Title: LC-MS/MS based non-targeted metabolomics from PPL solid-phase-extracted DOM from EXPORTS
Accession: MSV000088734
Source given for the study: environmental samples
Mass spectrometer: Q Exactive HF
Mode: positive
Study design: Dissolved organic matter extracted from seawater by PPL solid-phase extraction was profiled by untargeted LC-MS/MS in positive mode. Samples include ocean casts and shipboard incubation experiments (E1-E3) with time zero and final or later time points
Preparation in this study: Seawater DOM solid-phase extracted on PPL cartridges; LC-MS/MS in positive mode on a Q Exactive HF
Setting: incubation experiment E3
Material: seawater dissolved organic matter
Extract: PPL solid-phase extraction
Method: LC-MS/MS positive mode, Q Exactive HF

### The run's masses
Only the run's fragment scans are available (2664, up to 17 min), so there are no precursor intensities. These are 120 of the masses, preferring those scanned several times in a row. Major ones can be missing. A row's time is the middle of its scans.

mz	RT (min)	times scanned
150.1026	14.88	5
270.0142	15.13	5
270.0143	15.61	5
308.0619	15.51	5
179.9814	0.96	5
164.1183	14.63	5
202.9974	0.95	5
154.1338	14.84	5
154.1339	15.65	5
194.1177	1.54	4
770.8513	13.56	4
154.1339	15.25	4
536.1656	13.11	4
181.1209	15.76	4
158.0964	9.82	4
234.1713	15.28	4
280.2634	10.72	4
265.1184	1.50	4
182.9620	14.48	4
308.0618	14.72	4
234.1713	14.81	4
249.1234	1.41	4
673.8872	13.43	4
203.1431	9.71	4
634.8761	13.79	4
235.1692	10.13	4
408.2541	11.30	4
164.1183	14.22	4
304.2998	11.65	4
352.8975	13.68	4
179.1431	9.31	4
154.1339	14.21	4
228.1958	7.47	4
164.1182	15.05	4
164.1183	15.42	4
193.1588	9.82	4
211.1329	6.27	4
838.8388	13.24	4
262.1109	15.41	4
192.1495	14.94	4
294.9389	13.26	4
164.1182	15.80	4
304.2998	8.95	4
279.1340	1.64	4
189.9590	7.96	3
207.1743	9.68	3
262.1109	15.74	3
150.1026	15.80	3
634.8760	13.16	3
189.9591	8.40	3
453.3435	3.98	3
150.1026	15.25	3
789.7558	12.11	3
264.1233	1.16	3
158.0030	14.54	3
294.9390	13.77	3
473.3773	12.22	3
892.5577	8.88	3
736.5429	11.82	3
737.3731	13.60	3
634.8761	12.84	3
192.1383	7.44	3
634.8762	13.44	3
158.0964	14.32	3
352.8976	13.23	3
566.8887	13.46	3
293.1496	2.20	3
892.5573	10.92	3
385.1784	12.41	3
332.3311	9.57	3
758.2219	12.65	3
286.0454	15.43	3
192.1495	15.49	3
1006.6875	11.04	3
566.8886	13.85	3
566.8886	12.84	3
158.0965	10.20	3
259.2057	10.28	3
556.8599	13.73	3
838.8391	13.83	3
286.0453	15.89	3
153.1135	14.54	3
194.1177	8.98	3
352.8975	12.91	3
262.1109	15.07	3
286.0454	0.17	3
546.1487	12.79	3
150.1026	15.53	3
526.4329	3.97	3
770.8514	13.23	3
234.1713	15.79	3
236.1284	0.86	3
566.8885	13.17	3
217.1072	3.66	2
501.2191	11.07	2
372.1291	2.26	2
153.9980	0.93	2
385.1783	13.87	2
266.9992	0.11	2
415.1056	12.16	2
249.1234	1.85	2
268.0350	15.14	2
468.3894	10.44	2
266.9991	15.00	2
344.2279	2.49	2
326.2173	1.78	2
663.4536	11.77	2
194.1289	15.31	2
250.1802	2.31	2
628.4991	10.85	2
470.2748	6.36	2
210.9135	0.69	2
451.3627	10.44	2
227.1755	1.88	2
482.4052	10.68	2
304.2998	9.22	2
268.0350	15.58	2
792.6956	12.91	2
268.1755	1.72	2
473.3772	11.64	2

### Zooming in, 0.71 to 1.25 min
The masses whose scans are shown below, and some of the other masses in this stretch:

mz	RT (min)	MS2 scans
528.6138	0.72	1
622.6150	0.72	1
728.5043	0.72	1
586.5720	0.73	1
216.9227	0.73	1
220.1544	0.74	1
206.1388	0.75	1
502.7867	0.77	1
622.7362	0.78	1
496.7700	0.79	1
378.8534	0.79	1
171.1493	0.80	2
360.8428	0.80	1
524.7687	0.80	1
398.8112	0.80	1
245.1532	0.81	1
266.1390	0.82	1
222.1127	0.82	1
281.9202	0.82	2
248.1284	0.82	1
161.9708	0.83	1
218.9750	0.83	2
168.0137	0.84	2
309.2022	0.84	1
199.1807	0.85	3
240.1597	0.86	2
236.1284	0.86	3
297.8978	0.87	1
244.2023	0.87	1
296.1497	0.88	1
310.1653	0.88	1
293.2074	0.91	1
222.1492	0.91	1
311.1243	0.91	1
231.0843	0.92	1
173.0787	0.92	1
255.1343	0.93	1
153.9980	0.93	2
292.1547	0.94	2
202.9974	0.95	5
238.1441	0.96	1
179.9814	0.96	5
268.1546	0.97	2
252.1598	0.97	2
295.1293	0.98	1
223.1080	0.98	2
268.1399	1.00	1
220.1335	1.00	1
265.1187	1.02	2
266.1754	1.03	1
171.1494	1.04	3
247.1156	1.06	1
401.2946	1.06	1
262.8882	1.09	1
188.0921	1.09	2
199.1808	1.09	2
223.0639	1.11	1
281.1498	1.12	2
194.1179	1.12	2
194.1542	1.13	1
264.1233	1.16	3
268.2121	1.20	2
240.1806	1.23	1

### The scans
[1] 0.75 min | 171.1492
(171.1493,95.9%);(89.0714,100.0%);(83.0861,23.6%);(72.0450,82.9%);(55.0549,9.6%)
Ion C9H19N2O+, likely [M+H]+ of C9H18N2O; structure open. (p = 0.90).
Structure candidates for C9H18N2O [M+H]+, most likely first:
3-Cyclohexyl-1,1-dimethylurea, CN(C)C(=O)NC1CCCCC1, p=14%
not listed, p=86%
Annotated peaks:
55.0549 C4H7+ (C5H12N2O lost)
72.0450 C3H6NO+ (C6H13N lost)
83.0861 C6H11+ (C3H8N2O lost)
89.0714 C3H9N2O+ (C6H10 lost)
171.1493 C9H19N2O+ (precursor)

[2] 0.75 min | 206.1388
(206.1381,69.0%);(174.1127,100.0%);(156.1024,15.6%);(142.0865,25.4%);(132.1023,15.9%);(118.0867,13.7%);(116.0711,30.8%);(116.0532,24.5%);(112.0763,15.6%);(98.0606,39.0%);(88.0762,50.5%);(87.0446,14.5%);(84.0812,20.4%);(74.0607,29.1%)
Ion formula C9H20NO4+; adduct and structure open. (p = 1.00).
Annotated peaks:
74.0607 C3H8NO+ (C6H12O3 lost)
84.0812 C5H10N+ (C4H10O4 lost)
87.0446 C4H7O2+ (C5H13NO2 lost)
88.0762 C4H10NO+ (C5H10O3 lost)
98.0606 C5H8NO+
112.0763 C6H10NO+
116.0711 C5H10NO2+ (C4H10O2 lost)
118.0867 C5H12NO2+ (C4H8O2 lost)
132.1023 C6H14NO2+ (C3H6O2 lost)
142.0865 C7H12NO2+
156.1024 C8H14NO2+
174.1127 C8H16NO3+ (CH4O lost)
206.1381 C9H20NO4+ (precursor)

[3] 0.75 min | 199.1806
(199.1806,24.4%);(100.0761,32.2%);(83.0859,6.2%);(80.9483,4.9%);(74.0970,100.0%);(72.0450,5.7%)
Ion C11H23N2O+, likely [M+H]+ of C11H22N2O; structure open. (p = 0.96). Likely class: Organic carbonic acids and derivatives.
Structure candidates for C11H22N2O [M+H]+, most likely first:
3-cyclohexyl-1,1-diethylurea, CCN(CC)C(=O)NC1CCCCC1, p=20%
not listed, p=80%
Annotated peaks:
72.0450 C3H6NO+ (C8H17N lost)
74.0970 C4H12N+ (C7H11NO lost)
83.0859 C6H11+ (C5H12N2O lost)
100.0761 C5H10NO+ (C6H13N lost)
199.1806 C11H23N2O+ (precursor)

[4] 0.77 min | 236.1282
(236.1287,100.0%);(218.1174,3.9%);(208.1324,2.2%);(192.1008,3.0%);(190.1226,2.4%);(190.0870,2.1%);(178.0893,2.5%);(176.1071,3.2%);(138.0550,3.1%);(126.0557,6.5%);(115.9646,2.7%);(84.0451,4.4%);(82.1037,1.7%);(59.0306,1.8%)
Ion formula C13H18NO3+; adduct and structure open. (p = 0.95).
Structure candidates for C13H17NO3 [M+H]+, most likely first:
Virosine B, O=C1C=C2CC3C(O)CC2(O1)C1CCCCN31, p=13%
C=CCN1C(=O)C2(C)C3CCC(O3)C2(C)C1=O, p=5%
Cladosporiumin I, CC1CC=CC(=C2C(=O)NC(C(C)C)C2=O)O1, p=4%
not listed, p=78%
Annotated peaks:
84.0451 C4H6NO+ (C9H12O2 lost)
126.0557 C6H8NO2+ (C7H10O lost)
138.0550 C7H8NO2+ (C6H10O lost)
176.1071 C11H14NO+ (C2H4O2 lost)
190.0870 C11H12NO2+ (C2H6O lost)
190.1226 C12H16NO+ (CH2O2 lost)
218.1174 C13H16NO2+ (H2O lost)
236.1287 C13H18NO3+ (precursor)

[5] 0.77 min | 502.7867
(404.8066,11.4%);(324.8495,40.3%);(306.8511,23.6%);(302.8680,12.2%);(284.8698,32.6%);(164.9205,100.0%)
Reads as inorganic or metal-containing ion. (p = 0.80)

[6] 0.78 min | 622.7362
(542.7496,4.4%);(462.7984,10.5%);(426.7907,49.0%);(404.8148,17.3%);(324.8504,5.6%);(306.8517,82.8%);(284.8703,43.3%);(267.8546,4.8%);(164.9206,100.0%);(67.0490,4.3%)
Reads as inorganic or metal-containing ion. (p = 0.80)

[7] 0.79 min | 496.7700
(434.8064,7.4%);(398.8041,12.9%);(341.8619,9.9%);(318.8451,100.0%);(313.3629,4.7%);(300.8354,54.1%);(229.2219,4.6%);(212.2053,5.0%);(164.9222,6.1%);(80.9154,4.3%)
Reads as inorganic or metal-containing ion. (p = 0.65)

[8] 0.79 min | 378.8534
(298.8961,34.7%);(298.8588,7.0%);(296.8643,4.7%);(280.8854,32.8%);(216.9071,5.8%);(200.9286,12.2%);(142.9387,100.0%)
Reads as inorganic or metal-containing ion. (p = 0.80)

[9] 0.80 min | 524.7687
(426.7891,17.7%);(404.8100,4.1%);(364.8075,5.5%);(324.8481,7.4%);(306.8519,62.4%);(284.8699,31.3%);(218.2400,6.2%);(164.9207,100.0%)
Reads as inorganic or metal-containing ion. (p = 0.80)

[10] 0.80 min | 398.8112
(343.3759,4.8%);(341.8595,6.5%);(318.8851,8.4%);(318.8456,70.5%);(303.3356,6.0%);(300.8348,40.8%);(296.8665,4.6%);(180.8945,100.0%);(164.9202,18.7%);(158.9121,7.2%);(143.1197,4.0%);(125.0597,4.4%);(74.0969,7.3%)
Reads as inorganic or metal-containing ion. (p = 0.65)

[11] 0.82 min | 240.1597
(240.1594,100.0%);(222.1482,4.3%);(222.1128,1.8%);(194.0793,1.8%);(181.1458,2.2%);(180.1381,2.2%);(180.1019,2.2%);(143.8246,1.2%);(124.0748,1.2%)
Best ion formula, uncertain: C13H22NO3+.

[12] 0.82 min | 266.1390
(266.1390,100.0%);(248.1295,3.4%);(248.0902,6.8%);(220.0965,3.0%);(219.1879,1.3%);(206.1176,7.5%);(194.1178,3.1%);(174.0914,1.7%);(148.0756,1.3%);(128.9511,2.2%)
Ion formula C14H20NO4+; adduct and structure open. (p = 0.96).
Annotated peaks:
148.0756 C9H10NO+ (C5H10O3 lost)
174.0914 C11H12NO+ (C3H8O3 lost)
194.1178 C11H16NO2+ (C3H4O2 lost)
206.1176 C12H16NO2+ (C2H4O2 lost)
220.0965 C12H14NO3+ (C2H6O lost)
248.1295 C14H18NO3+ (H2O lost)
266.1390 C14H20NO4+ (precursor)

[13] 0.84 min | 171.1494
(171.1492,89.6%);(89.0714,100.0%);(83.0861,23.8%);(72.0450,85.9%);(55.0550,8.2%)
Ion C9H19N2O+, likely [M+H]+ of C9H18N2O; structure open. (p = 0.90).
Structure candidates for C9H18N2O [M+H]+, most likely first:
3-Cyclohexyl-1,1-dimethylurea, CN(C)C(=O)NC1CCCCC1, p=14%
not listed, p=86%
Annotated peaks:
55.0550 C4H7+ (C5H12N2O lost)
72.0450 C3H6NO+ (C6H13N lost)
83.0861 C6H11+ (C3H8N2O lost)
89.0714 C3H9N2O+ (C6H10 lost)
171.1492 C9H19N2O+ (precursor)

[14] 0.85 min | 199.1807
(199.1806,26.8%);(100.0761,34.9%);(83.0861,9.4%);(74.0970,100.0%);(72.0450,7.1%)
Ion C11H23N2O+, likely [M+H]+ of C11H22N2O; structure open. (p = 0.95). Likely class: Organic carbonic acids and derivatives.
Structure candidates for C11H22N2O [M+H]+, most likely first:
3-cyclohexyl-1,1-diethylurea, CCN(CC)C(=O)NC1CCCCC1, p=20%
not listed, p=80%
Annotated peaks:
72.0450 C3H6NO+ (C8H17N lost)
74.0970 C4H12N+ (C7H11NO lost)
83.0861 C6H11+ (C5H12N2O lost)
100.0761 C5H10NO+ (C6H13N lost)
199.1806 C11H23N2O+ (precursor)

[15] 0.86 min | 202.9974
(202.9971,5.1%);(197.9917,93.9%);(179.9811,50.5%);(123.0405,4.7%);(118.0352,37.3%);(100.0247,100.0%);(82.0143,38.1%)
Probably not a sample metabolite as such: magnesium adduct ion, MgC4H7N2O4S+. (p = 0.50)

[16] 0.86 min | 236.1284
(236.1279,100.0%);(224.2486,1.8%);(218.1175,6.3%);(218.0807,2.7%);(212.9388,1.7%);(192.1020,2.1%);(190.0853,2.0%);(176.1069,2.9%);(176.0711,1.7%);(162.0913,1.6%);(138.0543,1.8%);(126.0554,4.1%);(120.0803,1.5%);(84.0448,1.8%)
Ion formula C13H18NO3+; adduct and structure open. (p = 0.92).
Annotated peaks:
84.0448 C4H6NO+ (C9H12O2 lost)
120.0803 C8H10N+ (C5H8O3 lost)
126.0554 C6H8NO2+ (C7H10O lost)
162.0913 C10H12NO+ (C3H6O2 lost)
176.0711 C10H10NO2+ (C3H8O lost)
176.1069 C11H14NO+ (C2H4O2 lost)
192.1020 C11H14NO2+ (C2H4O lost)
218.1175 C13H16NO2+ (H2O lost)
236.1279 C13H18NO3+ (precursor)

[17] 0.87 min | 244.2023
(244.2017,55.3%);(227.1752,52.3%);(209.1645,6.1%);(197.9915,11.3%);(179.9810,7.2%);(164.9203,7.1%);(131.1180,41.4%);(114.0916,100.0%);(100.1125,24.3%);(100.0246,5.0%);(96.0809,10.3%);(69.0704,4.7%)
Ion formula C12H26N3O2+; adduct and structure open. (p = 1.00).
Annotated peaks:
69.0704 C5H9+ (C7H17N3O2 lost)
96.0809 C6H10N+ (C6H16N2O2 lost)
100.1125 C6H14N+ (C6H12N2O2 lost)
114.0916 C6H12NO+ (C6H14N2O lost)
131.1180 C6H15N2O+ (C6H11NO lost)
209.1645 C12H21N2O+ (H2O + NH3 lost)
227.1752 C12H23N2O2+ (NH3 lost)
244.2017 C12H26N3O2+ (precursor)

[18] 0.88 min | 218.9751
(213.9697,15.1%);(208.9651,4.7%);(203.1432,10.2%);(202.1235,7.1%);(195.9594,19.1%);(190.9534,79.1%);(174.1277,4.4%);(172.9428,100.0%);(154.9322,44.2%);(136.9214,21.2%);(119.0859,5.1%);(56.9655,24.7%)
Reads as inorganic or metal-containing ion. (p = 0.80)

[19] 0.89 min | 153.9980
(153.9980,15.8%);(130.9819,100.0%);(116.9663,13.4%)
Reads as inorganic or metal-containing ion. (p = 0.80)

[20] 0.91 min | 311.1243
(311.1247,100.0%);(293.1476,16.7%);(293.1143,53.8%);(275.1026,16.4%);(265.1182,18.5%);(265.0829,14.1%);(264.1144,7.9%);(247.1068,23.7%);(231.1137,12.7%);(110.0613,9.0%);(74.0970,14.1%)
Ion C14H19N2O6+, likely [M+H]+ of C14H18N2O6; structure open. (p = 0.92). Likely class: Carboxylic acids and derivatives.
Annotated peaks:
74.0970 C4H12N+
110.0613 C6H8NO+
231.1137 C13H15N2O2+ (CH4O4 lost)
265.0829 C12H13N2O5+ (C2H6O lost)
265.1182 C13H17N2O4+ (CH2O2 lost)
275.1026 C14H15N2O4+ (2 H2O lost)
293.1143 C14H17N2O5+ (H2O lost)
311.1247 C14H19N2O6+ (precursor)

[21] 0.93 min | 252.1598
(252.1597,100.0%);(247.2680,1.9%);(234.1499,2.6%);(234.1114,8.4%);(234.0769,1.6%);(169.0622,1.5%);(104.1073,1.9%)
Ion formula C14H22NO3+; adduct and structure open. This scan alone may not settle the call.

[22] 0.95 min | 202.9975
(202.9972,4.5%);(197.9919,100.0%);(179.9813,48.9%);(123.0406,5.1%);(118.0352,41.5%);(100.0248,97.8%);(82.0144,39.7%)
Probably not a sample metabolite as such: magnesium adduct ion, MgC4H7N2O4S+. (p = 0.50)

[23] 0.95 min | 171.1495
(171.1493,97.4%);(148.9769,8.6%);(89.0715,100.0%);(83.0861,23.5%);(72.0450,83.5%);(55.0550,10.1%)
Ion C9H19N2O+, likely [M+H]+ of C9H18N2O; structure open. (p = 0.91).
Structure candidates for C9H18N2O [M+H]+, most likely first:
3-Cyclohexyl-1,1-dimethylurea, CN(C)C(=O)NC1CCCCC1, p=14%
not listed, p=86%
Annotated peaks:
55.0550 C4H7+ (C5H12N2O lost)
72.0450 C3H6NO+ (C6H13N lost)
83.0861 C6H11+ (C3H8N2O lost)
89.0715 C3H9N2O+ (C6H10 lost)
171.1493 C9H19N2O+ (precursor)

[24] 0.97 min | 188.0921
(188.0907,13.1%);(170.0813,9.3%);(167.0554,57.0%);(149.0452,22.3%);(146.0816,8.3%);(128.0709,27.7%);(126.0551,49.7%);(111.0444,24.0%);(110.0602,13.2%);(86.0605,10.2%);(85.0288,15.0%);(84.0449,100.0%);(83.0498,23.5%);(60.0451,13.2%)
Ion formula C8H14NO4+; adduct and structure open. (p = 1.00). Likely class: Organooxygen compounds.
Annotated peaks:
60.0451 C2H6NO+ (C6H8O3 lost)
83.0498 C5H7O+ (C3H7NO3 lost)
84.0449 C4H6NO+ (C4H8O3 lost)
85.0288 C4H5O2+ (C4H9NO2 lost)
86.0605 C4H8NO+ (C4H6O3 lost)
110.0602 C6H8NO+ (C2H6O3 lost)
111.0444 C6H7O2+ (C2H7NO2 lost)
126.0551 C6H8NO2+ (C2H6O2 lost)
128.0709 C6H10NO2+ (C2H4O2 lost)
146.0816 C6H12NO3+ (C2H2O lost)
170.0813 C8H12NO3+ (H2O lost)
188.0907 C8H14NO4+ (precursor)

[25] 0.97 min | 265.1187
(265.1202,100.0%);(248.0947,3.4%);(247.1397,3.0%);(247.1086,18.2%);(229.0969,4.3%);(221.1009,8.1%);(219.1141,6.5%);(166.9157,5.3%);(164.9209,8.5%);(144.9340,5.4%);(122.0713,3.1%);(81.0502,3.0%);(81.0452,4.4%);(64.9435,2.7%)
Ion formula C13H17N2O4+; adduct and structure open. This scan alone may not settle the call.

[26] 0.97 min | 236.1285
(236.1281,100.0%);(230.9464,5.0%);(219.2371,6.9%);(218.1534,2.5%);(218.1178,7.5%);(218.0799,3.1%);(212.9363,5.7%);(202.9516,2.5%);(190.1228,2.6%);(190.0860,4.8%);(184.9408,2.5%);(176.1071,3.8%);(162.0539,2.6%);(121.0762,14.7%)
Ion formula C13H18NO3+; adduct and structure open. This scan alone may not settle the call.

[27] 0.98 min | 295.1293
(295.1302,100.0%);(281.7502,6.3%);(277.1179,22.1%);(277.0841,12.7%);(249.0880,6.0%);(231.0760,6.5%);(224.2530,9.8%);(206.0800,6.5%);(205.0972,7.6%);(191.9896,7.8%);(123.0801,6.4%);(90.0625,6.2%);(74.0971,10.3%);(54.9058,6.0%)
Best ion formula, uncertain: C14H19N2O5+. This scan alone may not settle the call.

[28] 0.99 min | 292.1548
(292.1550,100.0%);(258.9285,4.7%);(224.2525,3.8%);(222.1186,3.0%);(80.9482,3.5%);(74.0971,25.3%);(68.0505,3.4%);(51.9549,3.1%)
Best ion formula, uncertain: C16H22NO4+. This scan alone may not settle the call. (p = 0.89).
Annotated peaks:
68.0505 C4H6N+
74.0971 C4H12N+
292.1550 C16H22NO4+ (precursor)

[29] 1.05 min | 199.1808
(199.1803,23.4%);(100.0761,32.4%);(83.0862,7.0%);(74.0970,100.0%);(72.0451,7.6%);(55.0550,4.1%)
Ion C11H23N2O+, likely [M+H]+ of C11H22N2O; structure open. (p = 0.96). Likely class: Organic carbonic acids and derivatives.
Structure candidates for C11H22N2O [M+H]+, most likely first:
3-cyclohexyl-1,1-diethylurea, CCN(CC)C(=O)NC1CCCCC1, p=20%
not listed, p=80%
Annotated peaks:
55.0550 C4H7+ (C7H16N2O lost)
72.0451 C3H6NO+ (C8H17N lost)
74.0970 C4H12N+ (C7H11NO lost)
83.0862 C6H11+ (C5H12N2O lost)
100.0761 C5H10NO+ (C6H13N lost)
199.1803 C11H23N2O+ (precursor)

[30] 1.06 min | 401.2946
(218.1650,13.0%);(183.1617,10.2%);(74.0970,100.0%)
Small ions: 74.0970 C4H12N+. Formula candidates: C28H37N2+, score 0.15. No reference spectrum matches.

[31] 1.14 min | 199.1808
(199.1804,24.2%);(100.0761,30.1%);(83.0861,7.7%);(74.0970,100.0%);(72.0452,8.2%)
Ion C11H23N2O+, likely [M+H]+ of C11H22N2O; structure open. (p = 0.96). Likely class: Organic carbonic acids and derivatives.
Structure candidates for C11H22N2O [M+H]+, most likely first:
3-cyclohexyl-1,1-diethylurea, CCN(CC)C(=O)NC1CCCCC1, p=20%
not listed, p=80%
Annotated peaks:
72.0452 C3H6NO+ (C8H17N lost)
74.0970 C4H12N+ (C7H11NO lost)
83.0861 C6H11+ (C5H12N2O lost)
100.0761 C5H10NO+ (C6H13N lost)
199.1804 C11H23N2O+ (precursor)

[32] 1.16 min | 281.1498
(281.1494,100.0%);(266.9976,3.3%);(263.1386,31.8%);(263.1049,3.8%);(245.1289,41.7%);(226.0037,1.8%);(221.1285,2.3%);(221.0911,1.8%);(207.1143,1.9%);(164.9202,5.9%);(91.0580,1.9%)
Ion formula C14H21N2O4+; adduct and structure open. (p = 0.99).
Structure candidates for C14H20N2O4 [M+H]+, most likely first:
NCCCC(NC(Cc1ccccc1)C(=O)O)C(=O)O, p=16%
2,5-bis(propylamino)terephthalic acid, CCCNc1cc(C(=O)O)c(NCCC)cc1C(=O)O, p=9%
not listed, p=75%
Annotated peaks:
207.1143 C11H15N2O2+ (C3H6O2 lost)
221.1285 C12H17N2O2+ (C2H4O2 lost)
245.1289 C14H17N2O2+ (2 H2O lost)
281.1494 C14H21N2O4+ (precursor)

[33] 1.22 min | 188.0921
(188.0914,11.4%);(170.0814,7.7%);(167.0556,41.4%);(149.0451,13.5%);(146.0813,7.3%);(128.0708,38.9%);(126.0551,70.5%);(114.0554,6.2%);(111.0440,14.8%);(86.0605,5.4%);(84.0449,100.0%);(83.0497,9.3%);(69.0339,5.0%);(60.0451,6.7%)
Ion formula C8H14NO4+; adduct and structure open. (p = 1.00). Likely class: Organooxygen compounds.
Annotated peaks:
60.0451 C2H6NO+ (C6H8O3 lost)
69.0339 C4H5O+ (C4H9NO3 lost)
83.0497 C5H7O+ (C3H7NO3 lost)
84.0449 C4H6NO+ (C4H8O3 lost)
86.0605 C4H8NO+ (C4H6O3 lost)
111.0440 C6H7O2+ (C2H7NO2 lost)
114.0554 C5H8NO2+ (C3H6O2 lost)
126.0551 C6H8NO2+ (C2H6O2 lost)
128.0708 C6H10NO2+ (C2H4O2 lost)
146.0813 C6H12NO3+ (C2H2O lost)
170.0814 C8H12NO3+ (H2O lost)
188.0914 C8H14NO4+ (precursor)

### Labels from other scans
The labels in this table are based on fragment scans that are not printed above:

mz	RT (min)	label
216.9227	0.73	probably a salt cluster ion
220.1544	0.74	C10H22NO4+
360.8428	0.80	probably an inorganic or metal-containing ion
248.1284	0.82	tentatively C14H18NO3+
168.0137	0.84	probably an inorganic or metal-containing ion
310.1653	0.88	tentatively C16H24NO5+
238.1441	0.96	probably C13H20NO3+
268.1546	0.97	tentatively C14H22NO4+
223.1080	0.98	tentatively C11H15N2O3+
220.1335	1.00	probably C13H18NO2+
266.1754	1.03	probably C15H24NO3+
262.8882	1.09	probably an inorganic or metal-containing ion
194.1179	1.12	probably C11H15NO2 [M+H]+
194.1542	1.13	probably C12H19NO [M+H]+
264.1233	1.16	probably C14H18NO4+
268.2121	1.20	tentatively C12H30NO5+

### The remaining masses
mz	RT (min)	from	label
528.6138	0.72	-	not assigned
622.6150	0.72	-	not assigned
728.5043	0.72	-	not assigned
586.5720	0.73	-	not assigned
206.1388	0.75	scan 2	C9H20NO4+
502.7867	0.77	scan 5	probably an inorganic or metal-containing ion
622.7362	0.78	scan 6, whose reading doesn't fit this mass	not assigned
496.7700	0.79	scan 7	probably an inorganic or metal-containing ion
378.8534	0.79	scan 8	probably an inorganic or metal-containing ion
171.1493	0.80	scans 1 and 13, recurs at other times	probably C9H18N2O [M+H]+ (perhaps background, or a peak's tail)
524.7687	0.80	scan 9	probably an inorganic or metal-containing ion
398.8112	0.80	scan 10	probably an inorganic or metal-containing ion
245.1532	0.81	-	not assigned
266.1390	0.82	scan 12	C14H20NO4+
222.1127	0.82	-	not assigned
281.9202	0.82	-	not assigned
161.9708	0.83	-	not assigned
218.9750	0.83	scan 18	probably an inorganic or metal-containing ion
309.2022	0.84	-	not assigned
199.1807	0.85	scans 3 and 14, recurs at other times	probably C11H22N2O [M+H]+ (perhaps background, or a peak's tail)
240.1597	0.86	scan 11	tentatively C13H22NO3+
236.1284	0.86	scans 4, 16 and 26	C13H18NO3+
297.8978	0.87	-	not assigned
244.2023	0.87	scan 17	C12H26N3O2+
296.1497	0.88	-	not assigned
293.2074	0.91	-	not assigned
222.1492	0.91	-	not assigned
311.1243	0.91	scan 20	probably C14H18N2O6 [M+H]+
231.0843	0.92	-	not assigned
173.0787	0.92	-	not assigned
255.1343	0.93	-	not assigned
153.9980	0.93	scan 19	probably an inorganic or metal-containing ion
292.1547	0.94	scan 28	tentatively C16H22NO4+
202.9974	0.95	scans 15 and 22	probably a magnesium adduct ion
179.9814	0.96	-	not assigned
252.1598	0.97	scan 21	probably C14H22NO3+
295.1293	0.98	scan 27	tentatively C14H19N2O5+
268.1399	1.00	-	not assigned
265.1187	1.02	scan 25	probably C13H17N2O4+
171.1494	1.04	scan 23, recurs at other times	probably C9H18N2O [M+H]+ (perhaps background, or a peak's tail)
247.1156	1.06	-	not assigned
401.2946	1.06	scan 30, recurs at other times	not assigned (perhaps background, or a peak's tail)
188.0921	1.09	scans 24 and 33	C8H14NO4+
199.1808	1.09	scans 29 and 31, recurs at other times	probably C11H22N2O [M+H]+ (perhaps background, or a peak's tail)
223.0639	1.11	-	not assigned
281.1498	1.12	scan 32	C14H21N2O4+
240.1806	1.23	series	likely a PEG-type polymer or detergent, in a series with steps of C2H4O